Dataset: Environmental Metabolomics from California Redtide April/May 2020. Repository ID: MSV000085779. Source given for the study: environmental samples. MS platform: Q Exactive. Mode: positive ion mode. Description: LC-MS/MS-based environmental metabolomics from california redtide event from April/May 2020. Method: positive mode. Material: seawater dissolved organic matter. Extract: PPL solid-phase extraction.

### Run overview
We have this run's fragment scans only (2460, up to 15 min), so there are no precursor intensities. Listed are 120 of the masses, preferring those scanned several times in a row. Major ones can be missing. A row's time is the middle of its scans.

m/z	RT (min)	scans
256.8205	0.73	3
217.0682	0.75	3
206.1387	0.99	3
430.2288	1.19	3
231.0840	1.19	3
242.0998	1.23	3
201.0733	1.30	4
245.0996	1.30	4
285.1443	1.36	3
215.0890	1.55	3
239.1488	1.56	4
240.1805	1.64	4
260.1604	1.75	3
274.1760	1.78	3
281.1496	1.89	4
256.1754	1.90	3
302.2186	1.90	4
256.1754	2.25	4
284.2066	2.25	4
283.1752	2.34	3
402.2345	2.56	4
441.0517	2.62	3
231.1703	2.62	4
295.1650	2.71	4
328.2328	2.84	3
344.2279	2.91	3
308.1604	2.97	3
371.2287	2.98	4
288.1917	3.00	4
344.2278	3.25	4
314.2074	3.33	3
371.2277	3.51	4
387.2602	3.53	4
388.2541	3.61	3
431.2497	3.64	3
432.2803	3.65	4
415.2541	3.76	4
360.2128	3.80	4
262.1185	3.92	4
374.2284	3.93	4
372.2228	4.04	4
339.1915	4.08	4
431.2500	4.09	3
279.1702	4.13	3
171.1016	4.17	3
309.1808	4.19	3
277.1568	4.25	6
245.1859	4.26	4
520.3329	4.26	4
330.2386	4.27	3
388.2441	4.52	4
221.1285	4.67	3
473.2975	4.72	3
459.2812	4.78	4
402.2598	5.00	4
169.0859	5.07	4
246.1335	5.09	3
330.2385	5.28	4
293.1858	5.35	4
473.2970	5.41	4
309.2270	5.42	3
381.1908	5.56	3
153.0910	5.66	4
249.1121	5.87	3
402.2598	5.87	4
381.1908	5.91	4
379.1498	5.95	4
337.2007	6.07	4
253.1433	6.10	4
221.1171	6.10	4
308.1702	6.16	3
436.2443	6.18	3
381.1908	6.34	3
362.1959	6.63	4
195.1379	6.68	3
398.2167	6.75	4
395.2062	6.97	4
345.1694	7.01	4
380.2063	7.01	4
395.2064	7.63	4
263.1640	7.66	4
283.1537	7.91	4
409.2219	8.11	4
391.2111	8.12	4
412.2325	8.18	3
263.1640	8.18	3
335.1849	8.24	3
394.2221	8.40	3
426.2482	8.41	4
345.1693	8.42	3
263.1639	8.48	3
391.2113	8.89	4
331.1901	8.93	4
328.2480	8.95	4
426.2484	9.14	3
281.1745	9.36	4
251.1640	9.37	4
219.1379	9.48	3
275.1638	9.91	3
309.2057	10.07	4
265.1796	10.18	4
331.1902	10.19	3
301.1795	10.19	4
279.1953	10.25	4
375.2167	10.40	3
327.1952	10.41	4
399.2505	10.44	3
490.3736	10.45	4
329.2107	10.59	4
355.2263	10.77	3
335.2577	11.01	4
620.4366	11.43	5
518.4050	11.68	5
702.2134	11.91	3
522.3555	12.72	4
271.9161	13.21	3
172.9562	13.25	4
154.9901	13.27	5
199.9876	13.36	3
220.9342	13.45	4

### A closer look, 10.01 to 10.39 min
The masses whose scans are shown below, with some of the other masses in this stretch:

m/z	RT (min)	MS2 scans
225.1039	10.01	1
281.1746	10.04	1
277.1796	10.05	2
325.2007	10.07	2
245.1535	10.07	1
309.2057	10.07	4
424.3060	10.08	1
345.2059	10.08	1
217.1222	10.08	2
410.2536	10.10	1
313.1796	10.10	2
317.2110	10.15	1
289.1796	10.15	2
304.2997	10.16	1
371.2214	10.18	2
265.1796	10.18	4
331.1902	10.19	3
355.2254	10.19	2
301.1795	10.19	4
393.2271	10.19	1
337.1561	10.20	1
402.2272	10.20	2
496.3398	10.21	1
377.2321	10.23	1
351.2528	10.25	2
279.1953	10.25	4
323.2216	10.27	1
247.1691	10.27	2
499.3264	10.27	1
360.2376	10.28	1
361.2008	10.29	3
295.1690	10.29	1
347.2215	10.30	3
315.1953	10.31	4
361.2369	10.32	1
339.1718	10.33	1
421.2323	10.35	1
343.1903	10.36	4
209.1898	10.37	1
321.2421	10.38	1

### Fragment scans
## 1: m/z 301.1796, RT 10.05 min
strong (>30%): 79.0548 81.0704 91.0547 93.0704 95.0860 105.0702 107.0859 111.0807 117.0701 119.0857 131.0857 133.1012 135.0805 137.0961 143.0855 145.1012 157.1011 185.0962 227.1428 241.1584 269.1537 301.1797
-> Peaks explained: 227.1428 C16H19O+, 111.0807 C7H11O+. The ion is C19H25O3+. Confidence 1.00.

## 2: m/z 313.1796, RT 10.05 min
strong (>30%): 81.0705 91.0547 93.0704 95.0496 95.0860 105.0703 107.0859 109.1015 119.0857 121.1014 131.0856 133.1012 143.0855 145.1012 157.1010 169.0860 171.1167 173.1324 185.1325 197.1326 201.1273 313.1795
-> Assigned ions: 119.0857 C9H11+, 95.0496 C6H7O+. The ion is C20H25O3+. Confidence 1.00.

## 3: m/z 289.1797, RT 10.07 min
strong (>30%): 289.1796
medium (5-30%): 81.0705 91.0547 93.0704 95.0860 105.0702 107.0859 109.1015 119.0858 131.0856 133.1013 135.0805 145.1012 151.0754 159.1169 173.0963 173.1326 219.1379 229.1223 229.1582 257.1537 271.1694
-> The ion is C18H25O3+. Confidence 0.99.

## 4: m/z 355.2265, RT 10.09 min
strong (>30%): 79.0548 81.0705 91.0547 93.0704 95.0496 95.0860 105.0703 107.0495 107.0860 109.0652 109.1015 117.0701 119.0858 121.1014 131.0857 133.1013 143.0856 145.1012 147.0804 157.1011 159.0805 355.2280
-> Fragments: 105.0703 C8H9+, 81.0705 C6H9+. The ion is C23H31O3+. Confidence 1.00.

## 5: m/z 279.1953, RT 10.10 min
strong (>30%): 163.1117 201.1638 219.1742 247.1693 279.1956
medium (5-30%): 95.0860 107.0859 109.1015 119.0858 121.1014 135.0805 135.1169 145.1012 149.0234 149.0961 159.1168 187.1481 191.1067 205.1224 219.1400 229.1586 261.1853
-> Assigned ions: 247.1693 C16H23O2+, 219.1742 C15H23O+, 163.1117 C11H15O+. The ion is C17H27O3+. Confidence 1.00.

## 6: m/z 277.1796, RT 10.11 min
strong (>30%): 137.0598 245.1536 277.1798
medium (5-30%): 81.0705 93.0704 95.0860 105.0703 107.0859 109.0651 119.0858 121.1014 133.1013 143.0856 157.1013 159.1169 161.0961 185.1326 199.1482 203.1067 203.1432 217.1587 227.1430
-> Assigned product ions: 245.1536 C16H21O2+, 217.1587 C15H21O+, 137.0598 C8H9O2+. The ion is C17H25O3+. Confidence 1.00.

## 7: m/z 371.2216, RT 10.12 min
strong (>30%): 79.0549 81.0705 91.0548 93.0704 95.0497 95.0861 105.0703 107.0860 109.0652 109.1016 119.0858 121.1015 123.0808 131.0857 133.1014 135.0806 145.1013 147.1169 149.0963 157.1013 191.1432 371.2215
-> The ion is C23H31O4+. Confidence 1.00.

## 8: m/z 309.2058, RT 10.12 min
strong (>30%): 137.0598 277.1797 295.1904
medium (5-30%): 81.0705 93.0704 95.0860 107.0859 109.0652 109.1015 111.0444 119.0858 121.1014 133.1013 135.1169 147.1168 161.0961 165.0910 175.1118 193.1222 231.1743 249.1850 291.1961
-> Fragment formulas: 295.1904 C17H27O4+, 277.1797 C17H25O3+, 137.0598 C8H9O2+, 81.0705 C6H9+. The ion is C18H29O4+. Confidence 0.98.

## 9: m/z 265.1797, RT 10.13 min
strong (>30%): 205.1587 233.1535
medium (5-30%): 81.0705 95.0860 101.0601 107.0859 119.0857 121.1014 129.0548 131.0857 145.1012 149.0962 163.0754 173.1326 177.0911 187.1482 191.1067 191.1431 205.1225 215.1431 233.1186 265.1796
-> Assigned ions: 233.1535 C15H21O2+, 205.1587 C14H21O+, 205.1225 C13H17O2+, 191.1067 C12H15O2+, 129.0548 C6H9O3+, 101.0601 C5H9O2+. C16H25O3+; most likely C16H24O3 as [M+H]+. No structure assigned. Confidence 0.88.

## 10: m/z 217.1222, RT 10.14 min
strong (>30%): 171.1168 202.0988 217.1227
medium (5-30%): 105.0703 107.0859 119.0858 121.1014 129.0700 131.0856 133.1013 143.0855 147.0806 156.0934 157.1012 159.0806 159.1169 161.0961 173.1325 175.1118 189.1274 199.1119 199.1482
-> Fragment formulas: 189.1274 C13H17O+, 171.1168 C13H15+, 161.0961 C11H13O+, 157.1012 C12H13+, 143.0855 C11H11+, 119.0858 C9H11+. The ion is C14H17O2+. Confidence 1.00.

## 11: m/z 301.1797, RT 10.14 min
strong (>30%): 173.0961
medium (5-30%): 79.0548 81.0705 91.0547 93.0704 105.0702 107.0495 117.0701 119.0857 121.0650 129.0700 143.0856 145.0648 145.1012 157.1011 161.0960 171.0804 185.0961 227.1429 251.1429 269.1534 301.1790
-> Assigned product ions: 269.1534 C18H21O2+, 173.0961 C12H13O+, 143.0856 C11H11+, 121.0650 C8H9O+, 93.0704 C7H9+, 79.0548 C6H7+. The ion is C19H25O3+. Confidence 1.00.

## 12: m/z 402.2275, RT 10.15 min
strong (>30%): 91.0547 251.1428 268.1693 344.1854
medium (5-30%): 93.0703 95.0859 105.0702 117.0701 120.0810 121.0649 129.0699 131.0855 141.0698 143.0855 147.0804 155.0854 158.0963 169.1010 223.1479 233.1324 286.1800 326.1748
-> Fragment formulas: 344.1854 C20H26NO4+, 268.1693 C18H22NO+, 251.1428 C18H19O+, 91.0547 C7H7+. The ion is C23H32NO5+. Confidence 0.95.

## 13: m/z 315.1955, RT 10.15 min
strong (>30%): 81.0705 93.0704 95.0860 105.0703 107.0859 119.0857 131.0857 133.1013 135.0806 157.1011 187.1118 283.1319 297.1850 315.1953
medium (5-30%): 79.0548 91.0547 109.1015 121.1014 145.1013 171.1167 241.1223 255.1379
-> The ion is C20H27O3+. Confidence 1.00.
Chance of each structure for C20H26O3 [M+H]+:
  4-Oxoretinoic acid, CC(C=CC1=C(C)C(=O)CCC1(C)C)=CC=CC(C)=CC(=O)O 16%
  not listed 84%

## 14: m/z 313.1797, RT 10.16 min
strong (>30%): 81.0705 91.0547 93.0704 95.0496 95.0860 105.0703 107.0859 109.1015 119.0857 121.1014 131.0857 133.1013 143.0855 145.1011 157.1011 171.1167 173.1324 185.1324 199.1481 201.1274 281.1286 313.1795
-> Assigned ions: 119.0857 C9H11+, 95.0860 C7H11+, 81.0705 C6H9+. The ion is C20H25O3+. Confidence 1.00.

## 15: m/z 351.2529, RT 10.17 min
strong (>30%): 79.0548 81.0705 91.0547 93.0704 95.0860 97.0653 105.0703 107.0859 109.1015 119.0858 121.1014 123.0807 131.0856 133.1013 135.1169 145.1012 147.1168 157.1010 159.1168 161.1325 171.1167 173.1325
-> Assigned ions: 119.0858 C9H11+, 95.0860 C7H11+, 93.0704 C7H9+, 79.0548 C6H7+. C21H35O4+; most likely C21H34O4 as [M+H]+. No structure assigned. Confidence 0.94.

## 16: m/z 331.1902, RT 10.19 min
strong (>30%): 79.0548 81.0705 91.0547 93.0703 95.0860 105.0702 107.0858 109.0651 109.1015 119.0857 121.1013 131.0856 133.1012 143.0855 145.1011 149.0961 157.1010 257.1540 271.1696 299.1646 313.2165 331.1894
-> Assigned ions: 299.1646 C19H23O3+, 95.0860 C7H11+, 81.0705 C6H9+. The ion is C20H27O4+. Confidence 0.99.

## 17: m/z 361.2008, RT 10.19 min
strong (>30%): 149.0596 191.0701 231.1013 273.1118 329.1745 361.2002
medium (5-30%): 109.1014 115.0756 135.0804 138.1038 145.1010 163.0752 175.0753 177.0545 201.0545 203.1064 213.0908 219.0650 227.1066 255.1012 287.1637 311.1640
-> Fragment formulas: 329.1745 C20H25O4+, 273.1118 C16H17O4+, 231.1013 C14H15O3+, 219.0650 C12H11O4+, 191.0701 C11H11O3+, 149.0596 C9H9O2+. The ion is C21H29O5+. Confidence 1.00.

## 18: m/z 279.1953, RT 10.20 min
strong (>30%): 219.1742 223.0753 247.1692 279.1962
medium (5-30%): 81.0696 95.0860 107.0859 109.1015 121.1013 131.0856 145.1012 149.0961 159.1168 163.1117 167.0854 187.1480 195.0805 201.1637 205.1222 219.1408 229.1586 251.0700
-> Assigned ions: 247.1692 C16H23O2+, 219.1742 C15H23O+, 201.1637 C15H21+, 159.1168 C12H15+. The ion is C17H27O3+. Confidence 1.00.

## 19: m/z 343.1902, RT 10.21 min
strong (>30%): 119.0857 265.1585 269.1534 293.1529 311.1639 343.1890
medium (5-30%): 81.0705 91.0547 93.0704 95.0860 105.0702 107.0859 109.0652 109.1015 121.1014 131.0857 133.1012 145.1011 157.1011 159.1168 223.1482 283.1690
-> Fragments: 311.1639 C20H23O3+, 293.1529 C20H21O2+, 269.1534 C18H21O2+, 265.1585 C19H21O+. The ion is C21H27O4+. Confidence 1.00.

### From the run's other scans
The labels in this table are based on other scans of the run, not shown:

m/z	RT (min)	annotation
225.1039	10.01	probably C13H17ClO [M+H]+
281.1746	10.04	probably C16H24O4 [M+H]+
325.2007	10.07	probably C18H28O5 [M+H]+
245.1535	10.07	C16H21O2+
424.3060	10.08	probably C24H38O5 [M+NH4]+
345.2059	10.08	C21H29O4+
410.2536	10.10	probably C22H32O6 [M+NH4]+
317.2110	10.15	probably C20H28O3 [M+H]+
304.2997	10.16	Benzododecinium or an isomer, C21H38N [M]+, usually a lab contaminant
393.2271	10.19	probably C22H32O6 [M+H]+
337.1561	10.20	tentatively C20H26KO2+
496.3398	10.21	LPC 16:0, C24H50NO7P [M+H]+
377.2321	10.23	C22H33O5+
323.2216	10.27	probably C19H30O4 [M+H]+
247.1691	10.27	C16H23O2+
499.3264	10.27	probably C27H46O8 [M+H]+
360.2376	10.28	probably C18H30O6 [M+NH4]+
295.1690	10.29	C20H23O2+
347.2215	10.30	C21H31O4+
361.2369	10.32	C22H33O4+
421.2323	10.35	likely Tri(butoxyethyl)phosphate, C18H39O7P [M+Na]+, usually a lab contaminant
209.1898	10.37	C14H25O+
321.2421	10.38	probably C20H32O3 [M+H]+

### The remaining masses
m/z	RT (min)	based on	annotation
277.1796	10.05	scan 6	C17H25O3+
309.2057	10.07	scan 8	C18H29O4+
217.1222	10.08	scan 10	C14H17O2+
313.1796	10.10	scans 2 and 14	C20H25O3+
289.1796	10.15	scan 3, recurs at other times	C18H25O3+ (perhaps background, or a peak's tail)
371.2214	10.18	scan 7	C23H31O4+
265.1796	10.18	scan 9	probably C16H24O3 [M+H]+
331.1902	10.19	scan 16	C20H27O4+
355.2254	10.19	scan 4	C23H31O3+
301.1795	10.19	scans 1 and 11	C19H25O3+
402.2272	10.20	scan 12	C23H32NO5+
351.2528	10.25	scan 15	probably C21H34O4 [M+H]+
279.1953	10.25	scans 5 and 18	C17H27O3+
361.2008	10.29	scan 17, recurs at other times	C21H29O5+ (perhaps background, or a peak's tail)
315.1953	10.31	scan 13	C20H27O3+
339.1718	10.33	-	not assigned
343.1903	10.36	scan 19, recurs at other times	C21H27O4+ (perhaps background, or a peak's tail)